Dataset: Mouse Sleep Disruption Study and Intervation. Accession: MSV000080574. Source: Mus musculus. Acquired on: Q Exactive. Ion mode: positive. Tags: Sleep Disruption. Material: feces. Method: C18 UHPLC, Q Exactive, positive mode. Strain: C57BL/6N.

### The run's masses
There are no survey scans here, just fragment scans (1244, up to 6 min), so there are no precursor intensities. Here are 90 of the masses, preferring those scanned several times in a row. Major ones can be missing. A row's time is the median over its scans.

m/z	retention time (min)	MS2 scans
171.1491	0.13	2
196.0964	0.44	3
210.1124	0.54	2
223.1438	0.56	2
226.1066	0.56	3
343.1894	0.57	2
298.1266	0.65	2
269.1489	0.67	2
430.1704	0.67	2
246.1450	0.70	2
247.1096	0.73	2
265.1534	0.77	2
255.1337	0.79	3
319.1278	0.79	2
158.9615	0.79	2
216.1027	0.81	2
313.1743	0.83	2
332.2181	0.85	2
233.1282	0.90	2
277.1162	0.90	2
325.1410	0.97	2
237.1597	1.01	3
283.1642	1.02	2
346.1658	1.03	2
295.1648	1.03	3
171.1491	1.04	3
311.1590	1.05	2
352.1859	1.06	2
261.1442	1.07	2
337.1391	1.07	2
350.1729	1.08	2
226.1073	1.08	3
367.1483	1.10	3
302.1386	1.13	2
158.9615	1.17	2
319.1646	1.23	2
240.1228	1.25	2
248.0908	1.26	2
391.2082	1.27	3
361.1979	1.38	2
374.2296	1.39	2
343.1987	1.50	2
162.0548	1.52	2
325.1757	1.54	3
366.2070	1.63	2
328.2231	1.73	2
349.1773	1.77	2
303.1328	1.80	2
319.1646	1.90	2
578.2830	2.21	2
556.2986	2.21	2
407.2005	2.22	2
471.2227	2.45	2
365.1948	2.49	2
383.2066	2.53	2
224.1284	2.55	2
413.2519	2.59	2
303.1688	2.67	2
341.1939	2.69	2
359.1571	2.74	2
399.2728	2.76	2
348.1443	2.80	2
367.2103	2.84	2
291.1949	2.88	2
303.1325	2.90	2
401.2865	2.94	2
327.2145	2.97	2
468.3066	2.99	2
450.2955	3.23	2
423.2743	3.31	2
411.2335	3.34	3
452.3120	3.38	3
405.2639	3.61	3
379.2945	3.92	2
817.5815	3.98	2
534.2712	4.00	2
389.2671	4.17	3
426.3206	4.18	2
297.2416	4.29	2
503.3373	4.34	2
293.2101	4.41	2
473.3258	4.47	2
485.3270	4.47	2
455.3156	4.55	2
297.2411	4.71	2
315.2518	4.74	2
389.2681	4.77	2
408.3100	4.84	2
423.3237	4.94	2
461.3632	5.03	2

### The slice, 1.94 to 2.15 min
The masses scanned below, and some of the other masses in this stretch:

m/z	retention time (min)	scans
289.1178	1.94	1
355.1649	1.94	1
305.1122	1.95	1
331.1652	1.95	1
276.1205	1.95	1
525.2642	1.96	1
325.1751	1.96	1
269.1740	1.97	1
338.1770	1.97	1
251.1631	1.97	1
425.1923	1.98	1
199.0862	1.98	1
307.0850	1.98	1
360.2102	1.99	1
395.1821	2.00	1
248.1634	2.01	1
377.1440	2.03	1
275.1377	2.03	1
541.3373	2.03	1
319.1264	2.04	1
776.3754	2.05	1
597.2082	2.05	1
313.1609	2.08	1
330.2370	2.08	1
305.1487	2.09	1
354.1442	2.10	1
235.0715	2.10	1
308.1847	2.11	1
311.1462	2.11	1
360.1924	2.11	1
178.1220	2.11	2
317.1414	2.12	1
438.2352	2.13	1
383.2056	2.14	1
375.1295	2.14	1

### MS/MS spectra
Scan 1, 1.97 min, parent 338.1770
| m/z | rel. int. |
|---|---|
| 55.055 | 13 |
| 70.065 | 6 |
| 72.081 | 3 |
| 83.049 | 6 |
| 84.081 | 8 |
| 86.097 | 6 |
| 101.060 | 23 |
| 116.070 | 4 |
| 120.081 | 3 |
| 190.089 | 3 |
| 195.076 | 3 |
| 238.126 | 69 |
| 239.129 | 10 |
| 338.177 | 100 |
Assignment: By mass alone: 116.070 C5H10NO2+, 86.097 C5H12N+, 84.081 C5H10N+, 70.065 C4H8N+, 55.055 C4H7+. Formula candidates: C18H28NO3S+, score 0.43. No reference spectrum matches.

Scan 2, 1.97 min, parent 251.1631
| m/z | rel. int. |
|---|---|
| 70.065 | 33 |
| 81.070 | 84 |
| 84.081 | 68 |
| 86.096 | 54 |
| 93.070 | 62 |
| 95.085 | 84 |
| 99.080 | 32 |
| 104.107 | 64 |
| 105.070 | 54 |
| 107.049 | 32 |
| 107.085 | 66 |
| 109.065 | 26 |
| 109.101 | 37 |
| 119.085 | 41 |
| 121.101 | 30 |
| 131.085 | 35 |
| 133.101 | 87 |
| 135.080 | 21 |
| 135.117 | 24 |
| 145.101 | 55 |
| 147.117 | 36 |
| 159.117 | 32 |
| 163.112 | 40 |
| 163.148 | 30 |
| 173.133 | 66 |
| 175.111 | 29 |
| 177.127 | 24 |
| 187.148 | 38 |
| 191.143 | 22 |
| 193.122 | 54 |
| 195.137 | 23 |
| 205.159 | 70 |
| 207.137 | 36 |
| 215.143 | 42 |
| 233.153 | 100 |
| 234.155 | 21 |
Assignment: Losses from the precursor: H2O to 233.153, 2 H2O to 215.143, CH2O2 to 205.159, CH2O2 + H2O to 187.148. By mass alone: 173.133 C13H17+, 163.148 C12H19+, 159.117 C12H15+, 147.117 C11H15+, 145.101 C11H13+, 135.117 C10H15+, 133.101 C10H13+, 131.085 C10H11+, 121.101 C9H13+, 119.085 C9H11+, 109.101 C8H13+, 107.085 C8H11+, 105.070 C8H9+, 104.107 C5H14NO+, 95.085 C7H11+, 93.070 C7H9+, 86.096 C5H12N+, 84.081 C5H10N+, 81.070 C6H9+, 70.065 C4H8N+. Commonly read as 104.107 (choline), 86.096 (leucine or isoleucine immonium), 84.081 (lysine or pipecolate immonium), though other structures fit. No formula scored well. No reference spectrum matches.

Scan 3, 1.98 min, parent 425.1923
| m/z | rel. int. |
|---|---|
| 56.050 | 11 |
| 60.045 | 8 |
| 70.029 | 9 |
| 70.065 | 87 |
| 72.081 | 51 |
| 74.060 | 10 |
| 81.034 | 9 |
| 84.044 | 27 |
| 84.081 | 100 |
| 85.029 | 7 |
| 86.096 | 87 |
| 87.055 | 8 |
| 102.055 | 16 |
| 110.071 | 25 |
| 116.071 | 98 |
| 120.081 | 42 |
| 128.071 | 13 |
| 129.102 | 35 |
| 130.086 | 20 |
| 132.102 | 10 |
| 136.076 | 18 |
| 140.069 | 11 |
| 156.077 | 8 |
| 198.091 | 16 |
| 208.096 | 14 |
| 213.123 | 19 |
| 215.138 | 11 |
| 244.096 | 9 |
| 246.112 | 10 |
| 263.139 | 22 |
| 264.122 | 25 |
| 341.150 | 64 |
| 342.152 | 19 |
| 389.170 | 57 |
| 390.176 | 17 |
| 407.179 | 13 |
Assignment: C20H29N2O8+; most likely C20H28N2O8 as [M+H]+. No structure assigned. (p = 0.87).
Chance of each structure for C20H28N2O8 [M+H]+: 0.12 O=C(CNC(Cc1ccccc1)C(=O)N1CCCC1C(=O)O)C(O)C(O)C(O)CO (in silico) | 0.04 O=C(O)C1CCCN1C(=O)C(Cc1ccccc1)NCC1(O)OC(CO)C(O)C1O (in silico) | 0.84 something else
Fragment ions: 56.050 C3H6N+ | 60.045 C2H6NO+ | 70.029 C3H4NO+ | 70.065 C4H8N+ | 72.081 C4H10N+ | 74.060 C3H8NO+ | 81.034 C5H5O+ | 84.044 C4H6NO+ | 84.081 C5H10N+ | 85.029 C4H5O2+ | 86.096 C5H12N+ | 87.055 C3H7N2O+ | 102.055 C4H8NO2+ | 116.071 C5H10NO2+ | 120.081 C8H10N+ | 128.071 C6H10NO2+ | 129.102 C6H13N2O+ | 132.102 C6H14NO2+ | 136.076 C8H10NO+ | 198.091 C13H12NO+ | 208.096 C11H14NO3+ | 213.123 C10H17N2O3+ | 215.138 C10H19N2O3+ | 244.096 C14H14NO3+ | 246.112 C14H16NO3+ | 263.139 C14H19N2O3+ | 264.122 C14H18NO4+ | 341.150 C19H21N2O4+ | 389.170 C20H25N2O6+ | 407.179 C20H27N2O7+

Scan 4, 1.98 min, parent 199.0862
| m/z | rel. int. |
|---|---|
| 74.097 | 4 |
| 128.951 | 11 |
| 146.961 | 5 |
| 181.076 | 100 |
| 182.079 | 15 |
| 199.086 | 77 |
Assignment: C12H11N2O+; most likely C12H10N2O as [M+H]+. No structure assigned. (p = 0.81).
Chance of each structure for C12H10N2O [M+H]+: 0.07 OCc1nccc2c1[nH]c1ccccc12 | 0.04 9H-pyrido[3,4-b]indol-3-ylmethanol, OCc1cc2c(cn1)[nH]c1ccccc12 | 0.89 something else
Fragment ions: 181.076 C12H9N2+ | 199.086 C12H11N2O+ (precursor)

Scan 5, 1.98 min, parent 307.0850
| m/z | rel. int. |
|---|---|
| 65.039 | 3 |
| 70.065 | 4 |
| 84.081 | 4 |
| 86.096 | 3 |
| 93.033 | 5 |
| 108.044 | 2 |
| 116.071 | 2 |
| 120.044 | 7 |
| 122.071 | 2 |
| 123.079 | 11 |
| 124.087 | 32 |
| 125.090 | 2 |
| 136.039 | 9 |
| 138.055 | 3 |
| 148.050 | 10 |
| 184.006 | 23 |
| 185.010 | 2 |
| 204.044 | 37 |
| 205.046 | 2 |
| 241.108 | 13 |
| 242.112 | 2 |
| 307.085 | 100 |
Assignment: [M+H]+ of C13H14N4O3S, probably Cc1cc(C)nc(NS(=O)(=O)c2ccc(NC=O)cc2)n1. (p = 0.73).
Chance of each structure for C13H14N4O3S [M+H]+: 0.73 Cc1cc(C)nc(NS(=O)(=O)c2ccc(NC=O)cc2)n1 | 0.27 something else
Fragment ions: 65.039 C5H5+ | 70.065 C4H8N+ | 84.081 C5H10N+ | 93.033 C6H5O+ | 108.044 C6H6NO+ | 116.071 C5H10NO2+ | 120.044 C7H6NO+ from *c1ccc(NC=O)cc1 | 122.071 C6H8N3+ from *Nc1nc(C)cc(C)n1 | 123.079 C6H9N3+• | 124.087 C6H10N3+ from *Nc1nc(C)cc(C)n1 | 136.039 C7H6NO2+ | 138.055 C7H8NO2+ | 148.050 C7H6N3O+ | 184.006 C7H6NO3S+ from *S(=O)(=O)c1ccc(NC=O)cc1 | 204.044 C6H10N3O3S+ | 241.108 C13H13N4O+ | 307.085 C13H15N4O3S+ (precursor)

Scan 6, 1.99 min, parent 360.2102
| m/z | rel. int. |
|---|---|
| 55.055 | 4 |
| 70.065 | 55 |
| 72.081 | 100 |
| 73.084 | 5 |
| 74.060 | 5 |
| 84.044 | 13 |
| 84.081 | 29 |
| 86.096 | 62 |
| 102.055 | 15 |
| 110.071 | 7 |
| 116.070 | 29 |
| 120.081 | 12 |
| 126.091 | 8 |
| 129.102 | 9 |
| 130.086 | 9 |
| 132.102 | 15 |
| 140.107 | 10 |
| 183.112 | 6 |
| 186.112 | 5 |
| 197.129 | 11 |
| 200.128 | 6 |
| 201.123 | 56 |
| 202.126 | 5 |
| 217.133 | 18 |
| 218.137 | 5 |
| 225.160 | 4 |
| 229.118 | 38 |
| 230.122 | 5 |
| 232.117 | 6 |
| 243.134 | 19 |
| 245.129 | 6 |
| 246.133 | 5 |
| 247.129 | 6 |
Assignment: C16H30N3O6+; most likely C16H29N3O6 as [M+H]+. No structure assigned. (p = 0.95).
Chance of each structure for C16H29N3O6 [M+H]+: 0.11 Ile-Asp-Ile, CCC(C)C(N)C(=O)NC(CC(=O)O)C(=O)NC(C(=O)O)C(C)CC | 0.08 Leu-Asp-Leu, CC(C)CC(N)C(=O)NC(CC(=O)O)C(=O)NC(CC(C)C)C(=O)O | 0.07 Leu-Asp-Ile, CCC(C)C(NC(=O)C(CC(=O)O)NC(=O)C(N)CC(C)C)C(=O)O | 0.06 Ile-Asp-Leu, CCC(C)C(N)C(=O)NC(CC(=O)O)C(=O)NC(CC(C)C)C(=O)O | 0.68 something else
Fragment ions: 55.055 C4H7+ | 70.065 C4H8N+ | 72.081 C4H10N+ | 74.060 C3H8NO+ | 84.044 C4H6NO+ | 84.081 C5H10N+ | 86.096 C5H12N+ | 102.055 C4H8NO2+ | 110.071 C5H8N3+ | 116.070 C5H10NO2+ | 120.081 C8H10N+ | 126.091 C7H12NO+ | 129.102 C6H13N2O+ | 132.102 C6H14NO2+ | 140.107 C8H14NO+ | 183.112 C9H15N2O2+ | 186.112 C9H16NO3+ | 197.129 C10H17N2O2+ | 200.128 C10H18NO3+ | 201.123 C9H17N2O3+ | 217.133 C13H17N2O+ | 225.160 C12H21N2O2+ | 229.118 C10H17N2O4+ | 232.117 C10H18NO5+ | 243.134 C11H19N2O4+ | 245.129 C14H17N2O2+ | 246.133 C11H20NO5+ | 247.129 C10H19N2O5+

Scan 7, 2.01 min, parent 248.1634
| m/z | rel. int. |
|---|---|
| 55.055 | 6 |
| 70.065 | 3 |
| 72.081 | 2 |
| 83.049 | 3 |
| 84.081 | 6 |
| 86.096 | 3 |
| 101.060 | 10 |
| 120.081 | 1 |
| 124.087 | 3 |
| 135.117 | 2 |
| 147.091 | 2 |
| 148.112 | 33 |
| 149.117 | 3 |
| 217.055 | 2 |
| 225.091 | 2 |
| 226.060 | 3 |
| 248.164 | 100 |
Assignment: Ion formula C15H22NO2+; adduct and structure open. (p = 1.00).
Fragment ions: 55.055 C4H7+ | 70.065 C4H8N+ | 72.081 C4H10N+ | 83.049 C5H7O+ | 84.081 C5H10N+ | 86.096 C5H12N+ | 101.060 C5H9O2+ | 120.081 C8H10N+ | 135.117 C10H15+ | 148.112 C10H14N+ | 248.164 C15H22NO2+ (precursor)

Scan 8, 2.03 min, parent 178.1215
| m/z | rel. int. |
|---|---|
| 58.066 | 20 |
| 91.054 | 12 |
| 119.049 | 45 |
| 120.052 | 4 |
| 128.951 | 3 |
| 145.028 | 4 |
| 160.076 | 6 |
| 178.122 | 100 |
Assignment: Ion formula C11H16NO+; adduct and structure open. This scan alone may not settle the call. (p = 0.96).
Chance of each structure for C11H16NO [M]+: 0.14 (2-formylphenyl)methyl-trimethylazanium, C[N+](C)(C)Cc1ccccc1C=O | 0.08 trimethyl(phenacyl)azanium, C[N+](C)(C)CC(=O)c1ccccc1 | 0.05 (3-formylphenyl)methyl-trimethylazanium, C[N+](C)(C)Cc1cccc(C=O)c1 | 0.73 something else
Fragment ions: 58.066 C3H8N+ | 91.054 C7H7+ | 119.049 C8H7O+ | 178.122 C11H16NO+ (precursor)

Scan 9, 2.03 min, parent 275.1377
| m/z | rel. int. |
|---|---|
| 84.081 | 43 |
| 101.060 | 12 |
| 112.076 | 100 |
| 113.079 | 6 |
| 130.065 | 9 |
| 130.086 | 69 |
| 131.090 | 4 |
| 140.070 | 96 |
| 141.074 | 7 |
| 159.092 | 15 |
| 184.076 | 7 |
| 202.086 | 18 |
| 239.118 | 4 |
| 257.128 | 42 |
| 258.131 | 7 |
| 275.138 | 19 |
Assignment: C15H19N2O3+; most likely C15H18N2O3 as [M+H]+. No structure assigned. (p = 0.94).
Chance of each structure for C15H18N2O3 [M+H]+: 0.10 O=C(O)CCCCNCC(=O)c1c[nH]c2ccccc12 (in silico) | 0.90 something else
Fragment ions: 84.081 C5H10N+ | 101.060 C5H9O2+ | 112.076 C6H10NO+ | 130.065 C9H8N+ | 140.070 C7H10NO2+ | 159.092 C10H11N2+ | 184.076 C12H10NO+ | 202.086 C12H12NO2+ | 239.118 C15H15N2O+ | 257.128 C15H17N2O2+ | 275.138 C15H19N2O3+ (precursor)

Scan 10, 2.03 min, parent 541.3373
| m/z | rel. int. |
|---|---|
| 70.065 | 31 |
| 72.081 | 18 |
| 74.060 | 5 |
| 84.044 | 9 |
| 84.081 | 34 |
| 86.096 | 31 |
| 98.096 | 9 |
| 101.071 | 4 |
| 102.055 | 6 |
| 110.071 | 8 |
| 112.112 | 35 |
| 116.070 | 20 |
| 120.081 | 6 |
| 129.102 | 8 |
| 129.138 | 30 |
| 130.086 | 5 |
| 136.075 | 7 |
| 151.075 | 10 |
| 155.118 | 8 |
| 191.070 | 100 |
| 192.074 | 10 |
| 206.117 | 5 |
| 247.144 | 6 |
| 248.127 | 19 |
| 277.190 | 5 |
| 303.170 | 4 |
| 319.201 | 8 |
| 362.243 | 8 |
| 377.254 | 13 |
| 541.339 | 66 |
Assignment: C30H45N4O5+; most likely C30H44N4O5 as [M+H]+. No structure assigned. (p = 0.85).
Chance of each structure for C30H44N4O5 [M+H]+: 0.06 COc1ccc(C=CC(=O)NCCCNCCCCNCCCNC(=O)CCc2ccc(O)cc2)cc1OC (in silico) | 0.04 COc1ccc(C=CC(=O)NCCCNCCCCN(CCCN)C(=O)CCc2ccc(O)cc2)cc1OC (in silico) | 0.90 something else
Fragment ions: 70.065 C4H8N+ | 72.081 C4H10N+ | 74.060 C3H8NO+ | 84.044 C4H6NO+ | 84.081 C5H10N+ | 86.096 C5H12N+ | 98.096 C6H12N+ | 101.071 C4H9N2O+ | 102.055 C4H8NO2+ | 110.071 C5H8N3+ | 112.112 C7H14N+ | 116.070 C5H10NO2+ | 120.081 C8H10N+ | 129.102 C6H13N2O+ | 129.138 C7H17N2+ | 136.075 C8H10NO+ | 151.075 C9H11O2+ | 155.118 C8H15N2O+ | 191.070 C11H11O3+ | 206.117 C12H16NO2+ | 247.144 C14H19N2O2+ | 248.127 C14H18NO3+ | 277.190 C16H25N2O2+ | 303.170 C17H23N2O3+ | 319.201 C18H27N2O3+ | 362.243 C20H32N3O3+ | 377.254 C20H33N4O3+ | 541.339 C30H45N4O5+ (precursor)

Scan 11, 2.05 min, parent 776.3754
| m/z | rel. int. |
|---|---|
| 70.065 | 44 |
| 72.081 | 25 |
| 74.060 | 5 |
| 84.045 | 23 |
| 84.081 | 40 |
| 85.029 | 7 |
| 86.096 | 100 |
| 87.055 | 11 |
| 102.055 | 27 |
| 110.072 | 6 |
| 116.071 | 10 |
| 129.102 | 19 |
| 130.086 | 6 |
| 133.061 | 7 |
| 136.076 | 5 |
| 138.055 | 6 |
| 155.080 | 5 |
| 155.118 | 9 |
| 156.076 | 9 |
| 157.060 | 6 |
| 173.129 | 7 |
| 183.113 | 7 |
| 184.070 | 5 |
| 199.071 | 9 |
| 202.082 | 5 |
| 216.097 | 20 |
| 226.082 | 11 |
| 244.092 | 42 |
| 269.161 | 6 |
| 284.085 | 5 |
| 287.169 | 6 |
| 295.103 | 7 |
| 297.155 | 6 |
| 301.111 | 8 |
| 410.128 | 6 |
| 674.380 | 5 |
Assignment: By mass alone: 157.060 C6H9N2O3+, 156.076 C6H10N3O2+, 155.118 C8H15N2O+, 116.071 C5H10NO2+, 102.055 C4H8NO2+, 87.055 C3H7N2O+, 86.096 C5H12N+, 85.029 C4H5O2+, 84.081 C5H10N+, 84.045 C4H6NO+, 74.060 C3H8NO+, 72.081 C4H10N+, 70.065 C4H8N+. Commonly read as 86.096 (leucine or isoleucine immonium), 84.081 (lysine or pipecolate immonium), 84.045 (glutamate or glutamine fragment), though other structures fit. No formula scored well. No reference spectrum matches.

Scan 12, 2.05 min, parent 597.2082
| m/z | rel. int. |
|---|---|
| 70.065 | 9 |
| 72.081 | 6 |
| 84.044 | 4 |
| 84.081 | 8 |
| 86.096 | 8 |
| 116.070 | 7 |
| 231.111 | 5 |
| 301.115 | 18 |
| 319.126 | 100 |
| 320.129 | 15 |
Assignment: By mass alone: 116.070 C5H10NO2+, 86.096 C5H12N+, 84.081 C5H10N+, 72.081 C4H10N+, 70.065 C4H8N+. No formula scored well. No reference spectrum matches.

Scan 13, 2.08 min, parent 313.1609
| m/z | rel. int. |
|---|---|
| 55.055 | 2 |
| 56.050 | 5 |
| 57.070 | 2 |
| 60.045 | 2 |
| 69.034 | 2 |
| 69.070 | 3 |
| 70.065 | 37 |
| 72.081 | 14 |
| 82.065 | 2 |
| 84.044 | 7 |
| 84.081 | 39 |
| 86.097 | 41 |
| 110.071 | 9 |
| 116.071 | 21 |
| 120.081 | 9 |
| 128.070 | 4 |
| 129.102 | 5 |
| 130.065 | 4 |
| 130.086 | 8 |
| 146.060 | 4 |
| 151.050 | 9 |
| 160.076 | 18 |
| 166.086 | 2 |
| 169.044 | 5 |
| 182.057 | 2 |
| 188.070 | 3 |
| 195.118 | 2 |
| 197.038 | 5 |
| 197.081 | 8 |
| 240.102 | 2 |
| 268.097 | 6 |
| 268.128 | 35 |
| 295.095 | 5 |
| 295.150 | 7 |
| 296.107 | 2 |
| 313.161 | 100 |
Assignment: Losses from the precursor: H2O to 295.150. By mass alone: 116.071 C5H10NO2+, 86.097 C5H12N+, 84.081 C5H10N+, 84.044 C4H6NO+, 82.065 C5H8N+, 72.081 C4H10N+, 70.065 C4H8N+, 69.070 C5H9+, 60.045 C2H6NO+, 56.050 C3H6N+, 55.055 C4H7+. Commonly read as 86.097 (leucine or isoleucine immonium), 84.081 (lysine or pipecolate immonium), 84.044 (glutamate or glutamine fragment), though other structures fit. No formula scored well. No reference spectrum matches.

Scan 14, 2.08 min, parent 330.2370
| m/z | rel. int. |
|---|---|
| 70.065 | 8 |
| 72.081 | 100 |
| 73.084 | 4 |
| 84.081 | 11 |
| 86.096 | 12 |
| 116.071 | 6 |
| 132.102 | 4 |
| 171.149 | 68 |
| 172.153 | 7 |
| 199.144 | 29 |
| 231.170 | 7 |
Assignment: C16H32N3O4+; most likely C16H31N3O4 as [M+H]+. No structure assigned. (p = 0.98).
Chance of each structure for C16H31N3O4 [M+H]+: 0.29 Val-Val-Leu, CC(C)CC(NC(=O)C(NC(=O)C(N)C(C)C)C(C)C)C(=O)O | 0.18 Val-Val-Ile, CCC(C)C(NC(=O)C(NC(=O)C(N)C(C)C)C(C)C)C(=O)O | 0.53 something else
Fragment ions: 70.065 C4H8N+ | 72.081 C4H10N+ | 84.081 C5H10N+ | 86.096 C5H12N+ | 116.071 C5H10NO2+ | 132.102 C6H14NO2+ | 171.149 C9H19N2O+ | 199.144 C10H19N2O2+ | 231.170 C11H23N2O3+

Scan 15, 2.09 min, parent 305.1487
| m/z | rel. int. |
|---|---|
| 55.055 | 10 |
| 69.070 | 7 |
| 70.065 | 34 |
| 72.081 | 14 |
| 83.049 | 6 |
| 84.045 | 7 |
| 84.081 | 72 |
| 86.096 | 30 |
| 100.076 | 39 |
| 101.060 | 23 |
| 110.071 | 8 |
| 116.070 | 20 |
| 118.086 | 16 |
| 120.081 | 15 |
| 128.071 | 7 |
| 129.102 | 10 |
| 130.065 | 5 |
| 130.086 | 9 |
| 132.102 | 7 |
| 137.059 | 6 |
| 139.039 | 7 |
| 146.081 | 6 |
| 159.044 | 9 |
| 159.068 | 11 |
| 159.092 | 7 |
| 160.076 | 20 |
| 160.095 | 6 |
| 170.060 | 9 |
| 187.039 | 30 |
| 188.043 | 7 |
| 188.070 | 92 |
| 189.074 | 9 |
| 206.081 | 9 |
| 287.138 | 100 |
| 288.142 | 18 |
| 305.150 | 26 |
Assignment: Best ion formula, uncertain: C16H21N2O4+. Another ion of the same compound would help confirm this. (p = 0.83).
Fragment ions: 55.055 C4H7+ | 69.070 C5H9+ | 70.065 C4H8N+ | 72.081 C4H10N+ | 83.049 C5H7O+ | 84.045 C4H6NO+ | 84.081 C5H10N+ | 86.096 C5H12N+ | 100.076 C5H10NO+ | 101.060 C5H9O2+ | 116.070 C5H10NO2+ | 118.086 C5H12NO2+ | 120.081 C8H10N+ | 128.071 C6H10NO2+ | 129.102 C6H13N2O+ | 130.065 C9H8N+ | 132.102 C6H14NO2+ | 137.059 C8H9O2+ | 139.039 C7H7O3+ | 146.081 C6H12NO3+ | 159.044 C10H7O2+ | 159.068 C10H9NO+• | 159.092 C10H11N2+ | 160.076 C10H10NO+ | 170.060 C11H8NO+ | 187.039 C11H7O3+ | 188.070 C11H10NO2+ | 206.081 C11H12NO3+ | 287.138 C16H19N2O3+ | 305.150 C16H21N2O4+ (precursor)

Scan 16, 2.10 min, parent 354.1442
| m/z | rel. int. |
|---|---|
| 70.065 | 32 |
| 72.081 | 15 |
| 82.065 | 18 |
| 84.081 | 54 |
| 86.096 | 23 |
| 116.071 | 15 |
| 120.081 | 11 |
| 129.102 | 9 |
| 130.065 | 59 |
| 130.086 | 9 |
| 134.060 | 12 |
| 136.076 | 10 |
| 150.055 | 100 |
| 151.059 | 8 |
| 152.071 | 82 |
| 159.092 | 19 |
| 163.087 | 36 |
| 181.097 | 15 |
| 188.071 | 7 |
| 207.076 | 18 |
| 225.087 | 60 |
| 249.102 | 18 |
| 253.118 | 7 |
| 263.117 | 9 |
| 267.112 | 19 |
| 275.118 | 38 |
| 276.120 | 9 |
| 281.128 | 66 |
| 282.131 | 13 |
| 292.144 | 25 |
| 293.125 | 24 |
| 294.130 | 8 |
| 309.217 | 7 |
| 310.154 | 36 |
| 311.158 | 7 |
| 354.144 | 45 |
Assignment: [M+H]+ of C19H19N3O4; best candidate, uncertain: Cc1ncc(CO)c(C2NC(C(=O)O)Cc3c2[nH]c2ccccc32)c1O. (p = 0.53).
Chance of each structure for C19H19N3O4 [M+H]+: 0.53 Cc1ncc(CO)c(C2NC(C(=O)O)Cc3c2[nH]c2ccccc32)c1O | 0.47 something else
Fragment ions: 70.065 C4H8N+ | 72.081 C4H10N+ | 82.065 C5H8N+ | 84.081 C5H10N+ | 86.096 C5H12N+ | 116.071 C5H10NO2+ | 120.081 C8H10N+ | 129.102 C6H13N2O+ | 130.065 C9H8N+ | 134.060 C8H8NO+ | 136.076 C8H10NO+ | 150.055 C8H8NO2+ | 152.071 C8H10NO2+ | 159.092 C10H11N2+ | 163.087 C9H11N2O+ | 181.097 C9H13N2O2+ | 188.071 C11H10NO2+ | 207.076 C10H11N2O3+ | 225.087 C10H13N2O4+ | 249.102 C16H13N2O+ | 263.117 C17H15N2O+ | 267.112 C16H15N2O2+ | 275.118 C18H15N2O+ | 281.128 C17H17N2O2+ | 292.144 C18H18N3O+ | 310.154 C18H20N3O2+ | 354.144 C19H20N3O4+ (precursor)

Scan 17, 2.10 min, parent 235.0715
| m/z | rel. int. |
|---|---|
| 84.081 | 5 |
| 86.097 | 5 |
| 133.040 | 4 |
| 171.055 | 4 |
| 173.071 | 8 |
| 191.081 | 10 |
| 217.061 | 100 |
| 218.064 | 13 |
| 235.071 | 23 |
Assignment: C11H11N2O4+; most likely C11H10N2O4 as [M+H]+. No structure assigned. (p = 0.79).
Fragment ions: 133.040 C7H5N2O+ | 171.055 C10H7N2O+ | 173.071 C10H9N2O+ | 191.081 C10H11N2O2+ | 217.061 C11H9N2O3+ | 235.071 C11H11N2O4+ (precursor)

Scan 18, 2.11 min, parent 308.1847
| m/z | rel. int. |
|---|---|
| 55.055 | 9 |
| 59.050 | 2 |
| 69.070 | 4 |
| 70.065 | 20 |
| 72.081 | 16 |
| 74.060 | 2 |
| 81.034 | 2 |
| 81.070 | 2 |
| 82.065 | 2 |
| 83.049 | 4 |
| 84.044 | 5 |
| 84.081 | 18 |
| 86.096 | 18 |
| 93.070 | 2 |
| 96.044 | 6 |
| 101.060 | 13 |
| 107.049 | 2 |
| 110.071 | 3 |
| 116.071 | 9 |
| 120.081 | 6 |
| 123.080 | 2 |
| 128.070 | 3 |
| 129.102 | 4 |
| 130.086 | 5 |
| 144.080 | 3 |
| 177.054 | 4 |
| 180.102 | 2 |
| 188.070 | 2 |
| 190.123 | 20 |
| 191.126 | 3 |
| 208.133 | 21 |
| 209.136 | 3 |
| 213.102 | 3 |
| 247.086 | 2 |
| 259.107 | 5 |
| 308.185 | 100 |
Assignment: Best ion formula, uncertain: C17H26NO4+. This scan alone may not settle the call. (p = 0.73).
Fragment ions: 55.055 C4H7+ | 59.050 C3H7O+ | 69.070 C5H9+ | 70.065 C4H8N+ | 72.081 C4H10N+ | 74.060 C3H8NO+ | 81.034 C5H5O+ | 81.070 C6H9+ | 82.065 C5H8N+ | 83.049 C5H7O+ | 84.044 C4H6NO+ | 84.081 C5H10N+ | 86.096 C5H12N+ | 93.070 C7H9+ | 96.044 C5H6NO+ | 101.060 C5H9O2+ | 107.049 C7H7O+ | 116.071 C5H10NO2+ | 120.081 C8H10N+ | 123.080 C8H11O+ | 128.070 C6H10NO2+ | 144.080 C10H10N+ | 177.054 C10H9O3+ | 180.102 C10H14NO2+ | 190.123 C12H16NO+ | 208.133 C12H18NO2+ | 308.185 C17H26NO4+ (precursor)

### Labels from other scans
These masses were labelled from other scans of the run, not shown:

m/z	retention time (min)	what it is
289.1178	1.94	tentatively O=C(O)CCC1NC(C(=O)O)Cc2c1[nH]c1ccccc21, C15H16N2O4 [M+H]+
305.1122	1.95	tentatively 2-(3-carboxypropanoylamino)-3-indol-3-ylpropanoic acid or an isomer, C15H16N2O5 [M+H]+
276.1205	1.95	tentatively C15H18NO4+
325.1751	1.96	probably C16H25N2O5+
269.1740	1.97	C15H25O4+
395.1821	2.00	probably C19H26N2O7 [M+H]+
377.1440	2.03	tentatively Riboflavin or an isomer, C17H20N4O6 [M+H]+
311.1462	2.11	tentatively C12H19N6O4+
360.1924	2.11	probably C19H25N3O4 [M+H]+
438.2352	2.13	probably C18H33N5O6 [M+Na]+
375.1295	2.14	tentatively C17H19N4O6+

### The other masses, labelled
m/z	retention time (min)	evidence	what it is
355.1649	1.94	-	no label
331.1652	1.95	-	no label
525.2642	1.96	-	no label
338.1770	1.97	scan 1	no label
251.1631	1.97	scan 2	no label
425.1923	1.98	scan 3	probably C20H28N2O8 [M+H]+
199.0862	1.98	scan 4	probably C12H10N2O [M+H]+
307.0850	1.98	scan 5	likely Cc1cc(C)nc(NS(=O)(=O)c2ccc(NC=O)cc2)n1, C13H14N4O3S [M+H]+
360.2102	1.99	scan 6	probably C16H29N3O6 [M+H]+
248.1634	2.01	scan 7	C15H22NO2+
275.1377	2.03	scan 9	probably C15H18N2O3 [M+H]+
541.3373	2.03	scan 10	probably C30H44N4O5 [M+H]+
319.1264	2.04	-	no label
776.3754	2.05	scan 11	no label
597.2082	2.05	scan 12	no label
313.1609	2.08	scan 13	no label
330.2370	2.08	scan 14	probably C16H31N3O4 [M+H]+
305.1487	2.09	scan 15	tentatively C16H21N2O4+
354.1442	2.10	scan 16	tentatively Cc1ncc(CO)c(C2NC(C(=O)O)Cc3c2[nH]c2ccccc32)c1O, C19H19N3O4 [M+H]+
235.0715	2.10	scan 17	probably C11H10N2O4 [M+H]+
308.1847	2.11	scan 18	tentatively C17H26NO4+
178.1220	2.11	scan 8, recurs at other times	probably C11H16NO+ (perhaps background, or a peak's tail)
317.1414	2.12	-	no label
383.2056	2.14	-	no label